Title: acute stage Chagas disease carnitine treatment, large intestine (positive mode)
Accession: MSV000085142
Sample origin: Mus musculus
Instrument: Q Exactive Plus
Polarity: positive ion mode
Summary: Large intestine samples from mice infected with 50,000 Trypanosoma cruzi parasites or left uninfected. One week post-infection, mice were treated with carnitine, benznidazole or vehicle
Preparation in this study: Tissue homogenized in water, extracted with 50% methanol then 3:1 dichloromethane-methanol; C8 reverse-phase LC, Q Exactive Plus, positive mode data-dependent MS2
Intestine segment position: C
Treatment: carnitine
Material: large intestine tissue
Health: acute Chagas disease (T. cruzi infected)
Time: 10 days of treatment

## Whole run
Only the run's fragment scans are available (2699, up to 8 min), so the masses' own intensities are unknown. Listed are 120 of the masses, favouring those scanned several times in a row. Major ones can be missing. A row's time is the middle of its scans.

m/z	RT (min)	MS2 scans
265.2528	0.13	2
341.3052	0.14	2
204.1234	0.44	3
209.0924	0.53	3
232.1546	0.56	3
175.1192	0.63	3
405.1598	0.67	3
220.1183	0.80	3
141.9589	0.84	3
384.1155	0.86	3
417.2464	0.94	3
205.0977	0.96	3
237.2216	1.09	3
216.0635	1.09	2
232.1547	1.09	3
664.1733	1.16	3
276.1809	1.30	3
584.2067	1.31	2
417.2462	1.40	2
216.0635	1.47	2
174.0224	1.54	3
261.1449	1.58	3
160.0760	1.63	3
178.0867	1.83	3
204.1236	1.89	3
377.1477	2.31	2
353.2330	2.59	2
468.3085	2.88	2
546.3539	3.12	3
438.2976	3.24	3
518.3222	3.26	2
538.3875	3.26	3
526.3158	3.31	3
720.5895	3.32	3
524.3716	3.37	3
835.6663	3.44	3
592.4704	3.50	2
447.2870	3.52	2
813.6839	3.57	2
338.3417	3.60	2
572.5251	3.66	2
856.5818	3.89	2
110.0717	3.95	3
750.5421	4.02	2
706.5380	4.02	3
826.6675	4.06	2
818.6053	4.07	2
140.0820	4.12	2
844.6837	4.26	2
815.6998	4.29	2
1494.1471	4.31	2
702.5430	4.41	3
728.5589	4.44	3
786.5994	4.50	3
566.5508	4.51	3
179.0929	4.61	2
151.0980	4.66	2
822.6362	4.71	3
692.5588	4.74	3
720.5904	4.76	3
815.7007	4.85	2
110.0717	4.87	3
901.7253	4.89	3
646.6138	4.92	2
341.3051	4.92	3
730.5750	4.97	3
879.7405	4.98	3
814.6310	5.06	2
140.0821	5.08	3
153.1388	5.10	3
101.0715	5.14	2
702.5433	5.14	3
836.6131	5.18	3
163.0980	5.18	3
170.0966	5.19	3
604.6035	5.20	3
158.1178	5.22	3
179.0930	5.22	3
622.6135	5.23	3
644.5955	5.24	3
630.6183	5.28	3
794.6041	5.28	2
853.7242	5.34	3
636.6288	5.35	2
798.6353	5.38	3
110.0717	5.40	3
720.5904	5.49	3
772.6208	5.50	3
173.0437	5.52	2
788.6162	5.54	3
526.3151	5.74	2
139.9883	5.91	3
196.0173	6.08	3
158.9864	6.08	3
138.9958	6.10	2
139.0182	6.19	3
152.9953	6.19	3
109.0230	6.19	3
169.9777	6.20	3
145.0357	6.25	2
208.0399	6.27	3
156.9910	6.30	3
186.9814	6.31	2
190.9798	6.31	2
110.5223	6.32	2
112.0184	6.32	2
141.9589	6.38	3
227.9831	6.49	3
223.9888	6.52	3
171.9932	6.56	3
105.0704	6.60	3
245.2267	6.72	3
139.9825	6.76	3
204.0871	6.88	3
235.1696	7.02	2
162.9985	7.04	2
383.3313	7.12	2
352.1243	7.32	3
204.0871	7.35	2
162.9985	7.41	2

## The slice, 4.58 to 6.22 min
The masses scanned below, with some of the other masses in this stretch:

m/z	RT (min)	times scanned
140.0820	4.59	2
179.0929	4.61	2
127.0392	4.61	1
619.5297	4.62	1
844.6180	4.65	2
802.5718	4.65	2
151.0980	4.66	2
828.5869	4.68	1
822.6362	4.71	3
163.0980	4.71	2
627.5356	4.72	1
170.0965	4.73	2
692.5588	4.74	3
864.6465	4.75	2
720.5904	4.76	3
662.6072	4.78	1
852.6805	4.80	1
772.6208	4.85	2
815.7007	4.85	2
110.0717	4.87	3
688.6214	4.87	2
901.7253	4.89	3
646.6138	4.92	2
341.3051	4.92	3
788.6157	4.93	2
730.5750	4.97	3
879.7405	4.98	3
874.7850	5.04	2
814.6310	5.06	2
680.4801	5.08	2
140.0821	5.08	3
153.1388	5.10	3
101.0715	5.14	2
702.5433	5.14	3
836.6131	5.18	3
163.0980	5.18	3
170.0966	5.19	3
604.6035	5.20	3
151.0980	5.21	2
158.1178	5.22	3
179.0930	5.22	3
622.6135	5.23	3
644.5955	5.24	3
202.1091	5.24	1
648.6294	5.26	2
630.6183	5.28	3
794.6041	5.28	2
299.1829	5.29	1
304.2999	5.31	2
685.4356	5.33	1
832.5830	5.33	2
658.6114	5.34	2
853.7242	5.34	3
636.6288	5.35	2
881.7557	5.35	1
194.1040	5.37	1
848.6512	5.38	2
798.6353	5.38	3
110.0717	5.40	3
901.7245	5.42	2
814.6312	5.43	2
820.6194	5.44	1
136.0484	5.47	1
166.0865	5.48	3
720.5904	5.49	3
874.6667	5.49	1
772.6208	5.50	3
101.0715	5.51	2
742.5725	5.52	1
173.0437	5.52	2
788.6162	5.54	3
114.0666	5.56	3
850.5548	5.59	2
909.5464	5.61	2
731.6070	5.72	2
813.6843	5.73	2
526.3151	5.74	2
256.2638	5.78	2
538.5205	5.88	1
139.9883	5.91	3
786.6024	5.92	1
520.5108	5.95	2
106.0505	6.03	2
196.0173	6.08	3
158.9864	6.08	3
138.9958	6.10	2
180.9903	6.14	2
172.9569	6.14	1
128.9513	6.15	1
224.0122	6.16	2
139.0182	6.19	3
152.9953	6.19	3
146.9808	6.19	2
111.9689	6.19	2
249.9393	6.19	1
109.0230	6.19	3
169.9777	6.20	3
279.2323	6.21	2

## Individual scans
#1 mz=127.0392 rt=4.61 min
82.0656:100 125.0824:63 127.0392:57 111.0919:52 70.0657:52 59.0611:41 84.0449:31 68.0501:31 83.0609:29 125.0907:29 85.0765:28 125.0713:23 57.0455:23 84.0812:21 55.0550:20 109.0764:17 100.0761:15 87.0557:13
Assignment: Fragments with one fitting formula: 57.0455 C2H5N2+, 55.0550 C4H7+.

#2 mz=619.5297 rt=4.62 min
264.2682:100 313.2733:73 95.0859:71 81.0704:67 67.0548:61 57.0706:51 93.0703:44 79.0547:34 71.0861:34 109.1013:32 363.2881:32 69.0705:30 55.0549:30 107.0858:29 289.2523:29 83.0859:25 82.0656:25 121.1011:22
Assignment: Tentative composition C39H71O5+.
Peak assignments:
- 313.2733 = C19H37O3+
- 289.2523 = C20H33O+
- 121.1011 = C9H13+
- 109.1013 = C8H13+
- 107.0858 = C8H11+
- 95.0859 = C7H11+
- 93.0703 = C7H9+
- 83.0859 = C6H11+
- 81.0704 = C6H9+
- 79.0547 = C6H7+
- 71.0861 = C5H11+
- 69.0705 = C5H9+
- 67.0548 = C5H7+
- 57.0706 = C4H9+
- 55.0549 = C4H7+

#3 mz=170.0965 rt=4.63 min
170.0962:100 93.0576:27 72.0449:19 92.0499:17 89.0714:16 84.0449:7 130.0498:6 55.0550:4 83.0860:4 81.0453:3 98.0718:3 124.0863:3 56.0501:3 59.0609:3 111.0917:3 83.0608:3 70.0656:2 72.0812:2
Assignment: Composition C12H12N+; not identified further.

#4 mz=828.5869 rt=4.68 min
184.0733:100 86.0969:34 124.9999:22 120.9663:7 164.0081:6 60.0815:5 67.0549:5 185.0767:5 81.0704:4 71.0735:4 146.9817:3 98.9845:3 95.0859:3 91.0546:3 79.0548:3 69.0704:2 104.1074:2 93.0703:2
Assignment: Tentative composition C47H84NNaO7P+. This ion alone may not settle the call.
Peak assignments:
- 164.0081 = C2H8NNaO4P+
- 86.0969 = C5H12N+
- 67.0549 = C5H7+
- 60.0815 = C3H10N+

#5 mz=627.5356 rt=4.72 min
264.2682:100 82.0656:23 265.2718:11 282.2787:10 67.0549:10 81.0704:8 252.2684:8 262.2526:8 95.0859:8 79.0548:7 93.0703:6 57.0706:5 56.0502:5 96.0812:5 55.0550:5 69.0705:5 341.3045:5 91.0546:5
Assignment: Fragments with one fitting formula: 96.0812 C6H10N+, 95.0859 C7H11+, 93.0703 C7H9+, 82.0656 C5H8N+, 81.0704 C6H9+, 79.0548 C6H7+, 67.0549 C5H7+, 57.0706 C4H9+, 56.0502 C3H6N+.

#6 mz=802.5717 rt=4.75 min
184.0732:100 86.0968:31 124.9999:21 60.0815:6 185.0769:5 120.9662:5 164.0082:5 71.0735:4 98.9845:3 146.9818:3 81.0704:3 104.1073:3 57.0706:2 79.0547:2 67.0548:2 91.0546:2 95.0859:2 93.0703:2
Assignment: Tentative composition C45H82NNaO7P+. This ion alone may not settle the call.
Peak assignments:
- 164.0082 = C2H8NNaO4P+
- 86.0968 = C5H12N+
- 60.0815 = C3H10N+

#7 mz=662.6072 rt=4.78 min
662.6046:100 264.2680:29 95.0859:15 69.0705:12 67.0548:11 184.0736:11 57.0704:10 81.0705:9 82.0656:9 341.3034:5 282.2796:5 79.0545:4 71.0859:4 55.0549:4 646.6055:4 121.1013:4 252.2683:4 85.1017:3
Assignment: Tentative formulas, best first: C42H80NO4+, score 0.79. Under C42H80NO4+: fragment formulas: 282.2796 C18H36NO+, 264.2680 C18H34N+, 252.2683 C17H34N+, 121.1013 C9H13+, 95.0859 C7H11+, 85.1017 C6H13+, 81.0705 C6H9+, 79.0545 C6H7+, 71.0859 C5H11+, 69.0705 C5H9+, 67.0548 C5H7+, 57.0704 C4H9+, 55.0549 C4H7+. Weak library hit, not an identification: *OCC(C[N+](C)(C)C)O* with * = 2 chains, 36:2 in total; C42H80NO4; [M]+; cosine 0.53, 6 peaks.

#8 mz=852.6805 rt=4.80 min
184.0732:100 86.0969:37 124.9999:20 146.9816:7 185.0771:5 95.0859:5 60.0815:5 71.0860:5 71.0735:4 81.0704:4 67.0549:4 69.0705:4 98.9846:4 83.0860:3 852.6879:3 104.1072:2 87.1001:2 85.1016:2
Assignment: A weak lead: PC O-42:4, C50H94NO7P, [M+H]+.
Peak assignments:
- 852.6879 = C50H95NO7P+ (precursor)
- 184.0732 = C5H15NO4P+
- 124.9999 = C2H6O4P+
- 95.0859 = C7H11+
- 86.0969 = C5H12N+
- 81.0704 = C6H9+
- 71.0860 = C5H11+
- 69.0705 = C5H9+
- 67.0549 = C5H7+
- 60.0815 = C3H10N+

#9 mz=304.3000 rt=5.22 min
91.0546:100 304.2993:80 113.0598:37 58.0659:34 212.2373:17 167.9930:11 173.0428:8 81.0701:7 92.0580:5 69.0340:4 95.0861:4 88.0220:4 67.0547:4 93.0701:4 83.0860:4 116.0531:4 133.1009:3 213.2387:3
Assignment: Tentatively Benzododecinium, CCCCCCCCCCCC[N+](C)(C)Cc1ccccc1 or a related isomer (C21H38N, [M]+). Class: Benzene and substituted derivatives.
Peak assignments:
- 304.2993 = C21H38N+ (precursor)
- 212.2373 = C14H30N+ loss of C7H8
- 95.0861 = C7H11+
- 91.0546 = C7H7+
- 81.0701 = C6H9+
- 67.0547 = C5H7+
- 58.0659 = C3H8N+

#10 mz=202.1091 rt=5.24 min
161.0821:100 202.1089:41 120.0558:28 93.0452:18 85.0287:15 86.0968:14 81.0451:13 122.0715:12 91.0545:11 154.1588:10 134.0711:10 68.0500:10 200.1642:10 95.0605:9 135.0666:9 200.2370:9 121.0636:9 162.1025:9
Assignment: Composition C10H12N5+; not identified further. A better scan would help confirm this.
Peak assignments:
- 202.1089 = C10H12N5+ (precursor)
- 162.1025 = C9H12N3+ loss of CN2
- 161.0821 = C8H9N4+ loss of C2H3N
- 135.0666 = C6H7N4+ loss of C4H5N
- 134.0711 = C7H8N3+ loss of C3H4N2
- 122.0715 = C6H8N3+ loss of C4H4N2
- 120.0558 = C6H6N3+ loss of C4H6N2
- 95.0605 = C5H7N2+ loss of C5H5N3
- 93.0452 = C5H5N2+ loss of C5H7N3
- 91.0545 = C7H7+ loss of C3H5N5
- 81.0451 = C4H5N2+ loss of C6H7N3
- 68.0500 = C4H6N+ loss of C6H6N4

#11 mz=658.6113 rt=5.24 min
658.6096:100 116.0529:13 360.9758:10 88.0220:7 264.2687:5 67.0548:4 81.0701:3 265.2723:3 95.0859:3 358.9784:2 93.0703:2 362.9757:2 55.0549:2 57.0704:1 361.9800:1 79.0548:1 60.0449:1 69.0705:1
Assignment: Tentative composition C41H81NNaO3+.

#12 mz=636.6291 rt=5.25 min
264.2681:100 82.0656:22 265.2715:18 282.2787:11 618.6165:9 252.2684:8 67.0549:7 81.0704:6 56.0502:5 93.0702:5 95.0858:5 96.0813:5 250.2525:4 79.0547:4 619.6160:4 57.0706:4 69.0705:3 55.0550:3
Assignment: ceramide; Cer 18:1;O2/23:0; C41H81NO3; [M+H]+.
Peak assignments:
- 618.6165 = C41H80NO2+ loss of H2O
- 282.2787 = C18H36NO+
- 264.2681 = C18H34N+
- 252.2684 = C17H34N+
- 250.2525 = C17H32N+
- 96.0813 = C6H10N+
- 95.0858 = C7H11+
- 93.0702 = C7H9+
- 82.0656 = C5H8N+
- 81.0704 = C6H9+
- 79.0547 = C6H7+
- 67.0549 = C5H7+
- 56.0502 = C3H6N+

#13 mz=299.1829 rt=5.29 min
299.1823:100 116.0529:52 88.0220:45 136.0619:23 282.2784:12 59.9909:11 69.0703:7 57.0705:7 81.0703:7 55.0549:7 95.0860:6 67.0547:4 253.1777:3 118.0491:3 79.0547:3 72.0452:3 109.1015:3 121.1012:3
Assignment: Fragments with one fitting formula: 121.1012 C9H13+, 109.1015 C8H13+, 95.0860 C7H11+, 81.0703 C6H9+, 79.0547 C6H7+, 72.0452 C3H6NO+, 69.0703 C5H9+, 67.0547 C5H7+, 57.0705 C4H9+, 55.0549 C4H7+.

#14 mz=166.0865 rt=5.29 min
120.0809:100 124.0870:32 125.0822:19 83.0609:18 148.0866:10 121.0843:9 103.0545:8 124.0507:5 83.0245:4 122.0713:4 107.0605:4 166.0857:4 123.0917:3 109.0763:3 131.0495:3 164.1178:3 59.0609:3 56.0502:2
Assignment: Likely Phenylalanine, NC(Cc1ccccc1)C(=O)O (C9H11NO2, [M+H]+). Class: Carboxylic acids and derivatives.
Candidates for C9H11NO2 [M+H]+, with the chance of each:
- Phenylalanine, NC(Cc1ccccc1)C(=O)O: 0.88
- none of these: 0.12
Peak assignments:
- 166.0857 = C9H12NO2+ (precursor)
- 120.0809 = C8H10N+ phenylalanine immonium
- 103.0545 = C8H7+ loss of CH5NO2

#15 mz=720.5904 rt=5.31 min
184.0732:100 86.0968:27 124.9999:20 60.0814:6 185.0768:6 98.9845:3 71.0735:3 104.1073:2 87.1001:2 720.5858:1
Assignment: Lipid: PC O-32:0 (C40H82NO7P, [M+H]+).
Peak assignments:
- 720.5858 = C40H83NO7P+ (precursor)
- 184.0732 = C5H15NO4P+
- 124.9999 = C2H6O4P+
- 86.0968 = C5H12N+
- 60.0814 = C3H10N+

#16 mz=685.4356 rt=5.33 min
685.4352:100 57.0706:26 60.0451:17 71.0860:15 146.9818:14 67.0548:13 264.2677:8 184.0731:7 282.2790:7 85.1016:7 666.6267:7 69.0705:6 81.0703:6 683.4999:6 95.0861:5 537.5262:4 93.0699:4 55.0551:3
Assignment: Tentatively Tris(2,4-di-tert-butylphenyl)phosphate, CC(C)(C)c1ccc(OP(=O)(Oc2ccc(C(C)(C)C)cc2C(C)(C)C)Oc2ccc(C(C)(C)C)cc2C(C)(C)C)c(C(C)(C)C)c1 (C42H63O4P, [M+Na]+). This ion alone may not settle the call.
Peak assignments:
- 685.4352 = C42H63NaO4P+ (precursor)
- 146.9818 = C2H5NaO4P+
- 95.0861 = C7H11+
- 93.0699 = C7H9+
- 85.1016 = C6H13+
- 81.0703 = C6H9+
- 71.0860 = C5H11+
- 69.0705 = C5H9+
- 67.0548 = C5H7+
- 57.0706 = C4H9+
- 55.0551 = C4H7+

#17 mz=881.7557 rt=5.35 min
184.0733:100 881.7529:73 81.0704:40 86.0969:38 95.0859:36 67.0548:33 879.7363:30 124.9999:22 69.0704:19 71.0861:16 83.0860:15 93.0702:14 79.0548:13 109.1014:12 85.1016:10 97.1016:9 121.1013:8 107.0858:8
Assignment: Fragments with one fitting formula: 121.1013 C9H13+, 109.1014 C8H13+, 107.0858 C8H11+, 97.1016 C7H13+, 95.0859 C7H11+, 93.0702 C7H9+, 86.0969 C5H12N+, 85.1016 C6H13+, 83.0860 C6H11+, 81.0704 C6H9+, 79.0548 C6H7+, 71.0861 C5H11+, 69.0704 C5H9+, 67.0548 C5H7+.

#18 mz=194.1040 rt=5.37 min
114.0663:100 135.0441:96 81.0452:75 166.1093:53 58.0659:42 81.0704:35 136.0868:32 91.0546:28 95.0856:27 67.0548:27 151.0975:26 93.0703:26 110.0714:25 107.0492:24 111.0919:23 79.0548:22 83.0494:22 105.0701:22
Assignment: Tentative composition C8H12N5O+. The call may need more than this one scan.
Peak assignments:
- 166.1093 = C7H12N5+ loss of CO
- 151.0975 = C7H11N4+ loss of HNCO
- 136.0868 = C7H10N3+ loss of CH2N2O
- 114.0663 = C4H8N3O+ loss of C4H4N2
- 111.0919 = C6H11N2+ loss of C2HN3O
- 110.0714 = C5H8N3+ loss of C3H4N2O
- 81.0452 = C4H5N2+ loss of C4H7N3O
- 67.0548 = C5H7+ loss of C3H5N5O
- 58.0659 = C3H8N+ loss of C5H4N4O

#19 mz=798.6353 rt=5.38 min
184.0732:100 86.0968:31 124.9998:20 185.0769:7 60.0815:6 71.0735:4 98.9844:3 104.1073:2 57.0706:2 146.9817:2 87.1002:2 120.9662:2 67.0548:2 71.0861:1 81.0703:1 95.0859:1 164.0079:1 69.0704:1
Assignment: Probably PC O-38:3, C46H88NO7P, as [M+H]+. A better scan would help confirm this.
Peak assignments:
- 184.0732 = C5H15NO4P+
- 124.9998 = C2H6O4P+
- 86.0968 = C5H12N+
- 60.0815 = C3H10N+

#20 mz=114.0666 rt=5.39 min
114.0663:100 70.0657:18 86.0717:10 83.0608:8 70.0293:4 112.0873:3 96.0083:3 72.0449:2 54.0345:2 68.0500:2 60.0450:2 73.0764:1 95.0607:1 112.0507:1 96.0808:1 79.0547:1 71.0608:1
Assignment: Composition C4H8N3O+; not identified further.

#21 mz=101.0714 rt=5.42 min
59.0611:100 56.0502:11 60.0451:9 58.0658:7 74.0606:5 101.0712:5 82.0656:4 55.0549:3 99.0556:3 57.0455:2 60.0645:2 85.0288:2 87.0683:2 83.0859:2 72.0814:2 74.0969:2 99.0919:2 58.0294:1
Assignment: C4H9N2O+; most likely C4H8N2O as [M+H]+. No structure assigned.
Peak assignments:
- 101.0712 = C4H9N2O+ (precursor)
- 74.0606 = C3H8NO+ loss of HCN
- 60.0451 = C2H6NO+ loss of C2H3N
- 59.0611 = C2H7N2+ loss of C2H2O
- 58.0658 = C3H8N+ loss of HNCO
- 56.0502 = C3H6N+ loss of CH3NO

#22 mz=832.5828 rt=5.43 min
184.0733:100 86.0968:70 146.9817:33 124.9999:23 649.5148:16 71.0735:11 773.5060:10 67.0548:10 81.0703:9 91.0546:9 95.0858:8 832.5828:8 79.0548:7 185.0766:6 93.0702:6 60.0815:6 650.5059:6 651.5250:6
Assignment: Tentative composition C46H84NNaO8P+. Class: Glycerophospholipids.
Peak assignments:
- 832.5828 = C46H84NNaO8P+ (precursor)
- 146.9817 = C2H5NaO4P+
- 95.0858 = C7H11+
- 93.0702 = C7H9+
- 91.0546 = C7H7+
- 86.0968 = C5H12N+
- 81.0703 = C6H9+
- 79.0548 = C6H7+
- 67.0548 = C5H7+
- 60.0815 = C3H10N+

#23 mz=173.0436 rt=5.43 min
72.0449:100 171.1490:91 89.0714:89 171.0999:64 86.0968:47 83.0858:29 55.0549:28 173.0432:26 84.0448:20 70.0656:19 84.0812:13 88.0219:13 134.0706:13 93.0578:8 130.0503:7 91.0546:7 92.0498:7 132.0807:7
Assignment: Tentative composition C6H6N4NaO+. This ion alone may not settle the call. Some main peaks are unassigned, so the spectrum may be mixed.

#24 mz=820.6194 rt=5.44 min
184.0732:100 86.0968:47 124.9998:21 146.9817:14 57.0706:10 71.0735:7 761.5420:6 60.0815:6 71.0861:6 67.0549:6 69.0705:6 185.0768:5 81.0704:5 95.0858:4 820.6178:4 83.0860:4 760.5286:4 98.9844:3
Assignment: Elutes with scan 19, and the two masses fit one molecule, C46H88NO7P, as [M+H]+ there and [M+Na]+ here. From this scan alone: Probably PC O-40:6, C48H86NO7P, as [M+H]+.
Peak assignments:
- 820.6178 = C48H87NO7P+ (precursor)
- 184.0732 = C5H15NO4P+
- 124.9998 = C2H6O4P+
- 95.0858 = C7H11+
- 86.0968 = C5H12N+
- 81.0704 = C6H9+
- 71.0861 = C5H11+
- 69.0705 = C5H9+
- 67.0549 = C5H7+
- 60.0815 = C3H10N+
- 57.0706 = C4H9+

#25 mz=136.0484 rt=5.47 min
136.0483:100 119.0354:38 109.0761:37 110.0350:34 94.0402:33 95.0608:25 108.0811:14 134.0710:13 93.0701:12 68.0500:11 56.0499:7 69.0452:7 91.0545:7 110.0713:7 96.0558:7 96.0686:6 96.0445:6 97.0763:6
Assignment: Fragments with one fitting formula: 96.0558 C4H6N3+, 94.0402 C4H4N3+, 69.0452 C3H5N2+, 68.0500 C4H6N+, 56.0499 C3H6N+.

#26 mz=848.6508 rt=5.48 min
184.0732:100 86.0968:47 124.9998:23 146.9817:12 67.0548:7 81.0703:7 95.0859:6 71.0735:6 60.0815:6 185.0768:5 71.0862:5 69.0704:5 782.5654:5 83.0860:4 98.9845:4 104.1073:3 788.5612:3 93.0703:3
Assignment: C50H91NO7P+; most likely C50H90NO7P as [M+H]+. No structure assigned.
Peak assignments:
- 184.0732 = C5H15NO4P+
- 124.9998 = C2H6O4P+
- 95.0859 = C7H11+
- 86.0968 = C5H12N+
- 81.0703 = C6H9+
- 71.0862 = C5H11+
- 69.0704 = C5H9+
- 67.0548 = C5H7+
- 60.0815 = C3H10N+

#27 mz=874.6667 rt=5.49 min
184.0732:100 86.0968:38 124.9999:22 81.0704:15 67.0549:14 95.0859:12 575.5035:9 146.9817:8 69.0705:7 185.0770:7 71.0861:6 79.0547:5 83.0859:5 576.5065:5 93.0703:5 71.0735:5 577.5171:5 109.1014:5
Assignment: Fragments with one fitting formula: 95.0859 C7H11+, 86.0968 C5H12N+, 83.0859 C6H11+, 81.0704 C6H9+, 79.0547 C6H7+, 71.0861 C5H11+, 69.0705 C5H9+, 67.0549 C5H7+.

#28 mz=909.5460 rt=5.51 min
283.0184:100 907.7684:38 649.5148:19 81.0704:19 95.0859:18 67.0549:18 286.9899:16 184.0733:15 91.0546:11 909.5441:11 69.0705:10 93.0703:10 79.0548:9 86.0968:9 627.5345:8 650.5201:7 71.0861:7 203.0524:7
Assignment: C47H83NaO13P+; most likely C47H83O13P as [M+Na]+. No structure assigned. Class: Glycerophospholipids.
Peak assignments:
- 909.5441 = C47H83NaO13P+ (precursor)
- 283.0184 = C6H13NaO9P+
- 203.0524 = C6H12NaO6+
- 95.0859 = C7H11+
- 93.0703 = C7H9+
- 91.0546 = C7H7+
- 81.0704 = C6H9+
- 79.0548 = C6H7+
- 71.0861 = C5H11+
- 69.0705 = C5H9+
- 67.0549 = C5H7+

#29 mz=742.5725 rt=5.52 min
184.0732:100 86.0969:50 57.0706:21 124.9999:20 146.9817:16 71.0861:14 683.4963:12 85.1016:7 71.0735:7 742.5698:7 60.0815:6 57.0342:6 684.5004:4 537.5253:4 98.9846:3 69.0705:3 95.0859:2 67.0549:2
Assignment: This mass peaks at the same time as that of scan 15, and the two masses fit one molecule, C40H82NO7P, as [M+H]+ there and [M+Na]+ here. So this ion is probably C40H82NNaO7P+.
Peak assignments:
- 742.5698 = C40H82NNaO7P+ (precursor)
- 146.9817 = C2H5NaO4P+
- 86.0969 = C5H12N+
- 85.1016 = C6H13+
- 71.0861 = C5H11+
- 60.0815 = C3H10N+
- 57.0706 = C4H9+
- 57.0342 = C3H5O+

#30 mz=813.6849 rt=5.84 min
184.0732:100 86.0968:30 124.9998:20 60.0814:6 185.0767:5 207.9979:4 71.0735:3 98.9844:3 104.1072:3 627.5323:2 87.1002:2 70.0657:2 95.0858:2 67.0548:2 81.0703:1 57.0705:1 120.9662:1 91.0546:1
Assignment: Lipid: SM 42:2;O2 (C47H93N2O6P, [M+H]+).
Peak assignments:
- 184.0732 = C5H15NO4P+
- 124.9998 = C2H6O4P+
- 86.0968 = C5H12N+
- 60.0814 = C3H10N+

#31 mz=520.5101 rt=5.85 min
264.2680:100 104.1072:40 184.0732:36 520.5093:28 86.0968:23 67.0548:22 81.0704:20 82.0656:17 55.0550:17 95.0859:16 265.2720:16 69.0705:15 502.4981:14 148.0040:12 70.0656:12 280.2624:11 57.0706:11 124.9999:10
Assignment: Cer 18:1;O2/16:0, C34H67NO3, [M+H-H2O]+; ceramide by its class-specific fragments.
Peak assignments:
- 520.5093 = C34H66NO2+ (precursor)
- 502.4981 = C34H64NO+ loss of H2O
- 264.2680 = C18H34N+
- 95.0859 = C7H11+
- 82.0656 = C5H8N+
- 81.0704 = C6H9+
- 70.0656 = C4H8N+
- 69.0705 = C5H9+
- 67.0548 = C5H7+
- 57.0706 = C4H9+
- 55.0550 = C4H7+

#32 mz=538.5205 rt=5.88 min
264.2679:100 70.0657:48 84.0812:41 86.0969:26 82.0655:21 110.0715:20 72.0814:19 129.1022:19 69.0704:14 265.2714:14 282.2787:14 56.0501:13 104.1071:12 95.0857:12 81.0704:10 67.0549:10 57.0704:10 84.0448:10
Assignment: The fragments point to ceramide: Cer 18:1;O2/16:0, C34H67NO3, [M+H]+.
Peak assignments:
- 282.2787 = C18H36NO+
- 264.2679 = C18H34N+
- 95.0857 = C7H11+
- 84.0812 = C5H10N+
- 84.0448 = C4H6NO+
- 82.0655 = C5H8N+
- 81.0704 = C6H9+
- 72.0814 = C4H10N+
- 70.0657 = C4H8N+
- 69.0704 = C5H9+
- 67.0549 = C5H7+
- 57.0704 = C4H9+
- 56.0501 = C3H6N+

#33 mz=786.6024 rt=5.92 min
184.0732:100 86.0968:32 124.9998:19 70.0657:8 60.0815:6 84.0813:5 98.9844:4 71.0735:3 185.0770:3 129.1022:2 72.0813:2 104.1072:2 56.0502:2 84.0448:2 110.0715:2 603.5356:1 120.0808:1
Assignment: Level 3: PC 36:2 | C44H84NO8P | [M+H]+.
Peak assignments:
- 184.0732 = C5H15NO4P+
- 124.9998 = C2H6O4P+
- 86.0968 = C5H12N+
- 84.0813 = C5H10N+
- 70.0657 = C4H8N+
- 60.0815 = C3H10N+

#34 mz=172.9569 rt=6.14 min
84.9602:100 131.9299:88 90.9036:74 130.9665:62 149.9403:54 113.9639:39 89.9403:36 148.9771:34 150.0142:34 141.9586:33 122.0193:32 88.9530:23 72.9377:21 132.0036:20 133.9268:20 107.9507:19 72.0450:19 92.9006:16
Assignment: Likely inorganic or metal-containing ion.

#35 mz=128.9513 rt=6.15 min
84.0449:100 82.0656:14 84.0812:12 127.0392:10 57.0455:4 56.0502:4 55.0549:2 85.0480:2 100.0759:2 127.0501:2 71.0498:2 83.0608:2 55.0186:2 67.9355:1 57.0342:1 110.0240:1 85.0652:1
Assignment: Unassigned.

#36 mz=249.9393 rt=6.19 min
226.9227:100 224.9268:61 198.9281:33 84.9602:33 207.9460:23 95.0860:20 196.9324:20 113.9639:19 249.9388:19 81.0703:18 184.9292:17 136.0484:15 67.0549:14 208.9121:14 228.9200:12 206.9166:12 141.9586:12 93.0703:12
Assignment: Likely inorganic or metal-containing ion.

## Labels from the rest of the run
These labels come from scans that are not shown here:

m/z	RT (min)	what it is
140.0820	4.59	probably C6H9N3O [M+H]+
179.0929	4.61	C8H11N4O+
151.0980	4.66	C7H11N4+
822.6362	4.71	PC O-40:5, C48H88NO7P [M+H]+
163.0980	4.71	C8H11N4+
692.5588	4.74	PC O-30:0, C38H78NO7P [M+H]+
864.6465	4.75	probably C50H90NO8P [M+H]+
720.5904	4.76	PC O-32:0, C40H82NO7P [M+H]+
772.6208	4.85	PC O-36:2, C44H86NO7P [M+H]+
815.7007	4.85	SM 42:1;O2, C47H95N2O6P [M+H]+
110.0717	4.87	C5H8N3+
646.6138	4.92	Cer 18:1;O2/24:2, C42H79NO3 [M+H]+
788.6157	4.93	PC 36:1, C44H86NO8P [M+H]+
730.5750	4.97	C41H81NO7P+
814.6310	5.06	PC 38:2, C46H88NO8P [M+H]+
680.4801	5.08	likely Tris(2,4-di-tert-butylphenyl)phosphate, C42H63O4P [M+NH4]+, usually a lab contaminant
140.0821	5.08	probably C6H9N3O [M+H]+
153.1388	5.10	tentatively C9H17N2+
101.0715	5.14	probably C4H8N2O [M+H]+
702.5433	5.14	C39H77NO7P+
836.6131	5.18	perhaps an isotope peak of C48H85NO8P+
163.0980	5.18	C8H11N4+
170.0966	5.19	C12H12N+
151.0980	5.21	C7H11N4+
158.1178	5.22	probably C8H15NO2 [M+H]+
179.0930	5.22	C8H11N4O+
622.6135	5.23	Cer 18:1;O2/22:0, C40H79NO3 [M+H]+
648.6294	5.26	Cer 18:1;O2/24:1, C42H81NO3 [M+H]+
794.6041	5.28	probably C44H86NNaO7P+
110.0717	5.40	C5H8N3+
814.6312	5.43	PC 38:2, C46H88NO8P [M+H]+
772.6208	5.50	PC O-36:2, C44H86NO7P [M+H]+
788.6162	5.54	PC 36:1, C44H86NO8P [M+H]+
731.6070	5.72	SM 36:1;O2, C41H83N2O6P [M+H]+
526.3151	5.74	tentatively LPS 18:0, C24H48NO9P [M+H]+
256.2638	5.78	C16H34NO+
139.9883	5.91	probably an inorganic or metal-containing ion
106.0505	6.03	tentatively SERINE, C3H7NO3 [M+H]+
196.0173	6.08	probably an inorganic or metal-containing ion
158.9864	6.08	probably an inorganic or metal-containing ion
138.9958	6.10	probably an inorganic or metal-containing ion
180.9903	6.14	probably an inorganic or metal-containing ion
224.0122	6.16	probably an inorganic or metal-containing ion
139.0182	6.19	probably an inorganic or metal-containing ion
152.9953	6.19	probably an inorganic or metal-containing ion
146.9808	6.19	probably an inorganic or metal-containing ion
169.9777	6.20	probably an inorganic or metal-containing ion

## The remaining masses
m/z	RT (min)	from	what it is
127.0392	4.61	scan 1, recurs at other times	not assigned (perhaps background, or a peak's tail)
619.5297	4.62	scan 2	tentatively C39H71O5+
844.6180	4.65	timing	probably [M+Na]+ of the molecule that gives 822.6362 (PC O-40:5)
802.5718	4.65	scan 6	tentatively C45H82NNaO7P+
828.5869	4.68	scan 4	tentatively C47H84NNaO7P+
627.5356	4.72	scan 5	not assigned
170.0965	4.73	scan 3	probably C12H12N+
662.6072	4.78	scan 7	not assigned
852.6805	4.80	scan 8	tentatively PC O-42:4, C50H94NO7P [M+H]+
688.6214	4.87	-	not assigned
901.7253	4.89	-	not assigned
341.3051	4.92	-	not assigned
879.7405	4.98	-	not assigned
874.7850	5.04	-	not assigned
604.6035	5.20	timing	probably [M+H-H2O]+ of the molecule that gives 622.6135 (Cer 18:1;O2/22:0)
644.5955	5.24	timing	probably [M+Na]+ of the molecule that gives 622.6135 (Cer 18:1;O2/22:0)
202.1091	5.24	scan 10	probably C10H12N5+
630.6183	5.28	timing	probably [M+H-H2O]+ of the molecule that gives 648.6294 (Cer 18:1;O2/24:1)
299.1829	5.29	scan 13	not assigned
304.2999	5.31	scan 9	tentatively Benzododecinium or an isomer, C21H38N [M]+, usually a lab contaminant
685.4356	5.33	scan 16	tentatively Tris(2,4-di-tert-butylphenyl)phosphate, C42H63O4P [M+Na]+, usually a lab contaminant
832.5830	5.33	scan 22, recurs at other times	tentatively C46H84NNaO8P+ (perhaps background, or a peak's tail)
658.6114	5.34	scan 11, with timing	probably [M+Na]+ of the molecule that gives 636.6288 (Cer 18:1;O2/23:0)
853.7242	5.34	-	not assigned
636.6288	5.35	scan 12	Cer 18:1;O2/23:0, C41H81NO3 [M+H]+
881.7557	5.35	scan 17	not assigned
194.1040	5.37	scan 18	tentatively C8H12N5O+
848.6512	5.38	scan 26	probably C50H90NO7P [M+H]+
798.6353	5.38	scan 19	likely PC O-38:3, C46H88NO7P [M+H]+
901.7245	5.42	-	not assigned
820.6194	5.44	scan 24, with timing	likely PC O-40:6, C48H86NO7P [M+H]+, though it may just be [M+Na]+ of the molecule that gives 798.6353 (likely PC O-38:3)
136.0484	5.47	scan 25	not assigned
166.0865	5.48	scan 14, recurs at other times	likely Phenylalanine, C9H11NO2 [M+H]+ (perhaps background, or a peak's tail)
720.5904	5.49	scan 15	PC O-32:0, C40H82NO7P [M+H]+
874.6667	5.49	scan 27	not assigned
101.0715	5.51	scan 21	probably C4H8N2O [M+H]+
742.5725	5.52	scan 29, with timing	probably [M+Na]+ of the molecule that gives 720.5904 (PC O-32:0)
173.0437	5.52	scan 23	tentatively C6H6N4NaO+ (the spectrum may be mixed)
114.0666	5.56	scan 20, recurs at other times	probably C4H8N3O+ (perhaps background, or a peak's tail)
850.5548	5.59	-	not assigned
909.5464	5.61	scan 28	probably C47H83O13P [M+Na]+
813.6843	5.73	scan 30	SM 42:2;O2, C47H93N2O6P [M+H]+
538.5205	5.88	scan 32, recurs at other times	Cer 18:1;O2/16:0, C34H67NO3 [M+H]+ (perhaps background, or a peak's tail)
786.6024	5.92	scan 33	PC 36:2, C44H84NO8P [M+H]+
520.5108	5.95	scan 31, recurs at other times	Cer 18:1;O2/16:0, C34H67NO3 [M+H-H2O]+ (perhaps background, or a peak's tail)
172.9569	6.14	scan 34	probably an inorganic or metal-containing ion
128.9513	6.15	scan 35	not assigned
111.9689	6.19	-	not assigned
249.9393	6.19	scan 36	probably an inorganic or metal-containing ion
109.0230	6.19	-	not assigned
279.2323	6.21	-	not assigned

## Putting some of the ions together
- At 4.71 min, 2 masses probably come from one molecule, PC O-40:5 (C48H88NO7P): 822.6362 [M+H]+ and 844.6180 [M+Na]+.
- At 5.23 min, 3 masses probably come from one molecule, Cer 18:1;O2/22:0 (C40H79NO3): 622.6135 [M+H]+, 644.5955 [M+Na]+ and 604.6035 [M+H-H2O]+.
- At 5.26 min, 2 masses probably come from one molecule, Cer 18:1;O2/24:1 (C42H81NO3): 648.6294 [M+H]+ and 630.6183 [M+H-H2O]+.
- At 5.35 min, 2 masses probably come from one molecule, Cer 18:1;O2/23:0 (C41H81NO3): 636.6288 [M+H]+ and 658.6114 [M+Na]+.
- At 5.49 min, 2 masses probably come from one molecule, PC O-32:0 (C40H82NO7P): 720.5904 [M+H]+ and 742.5725 [M+Na]+.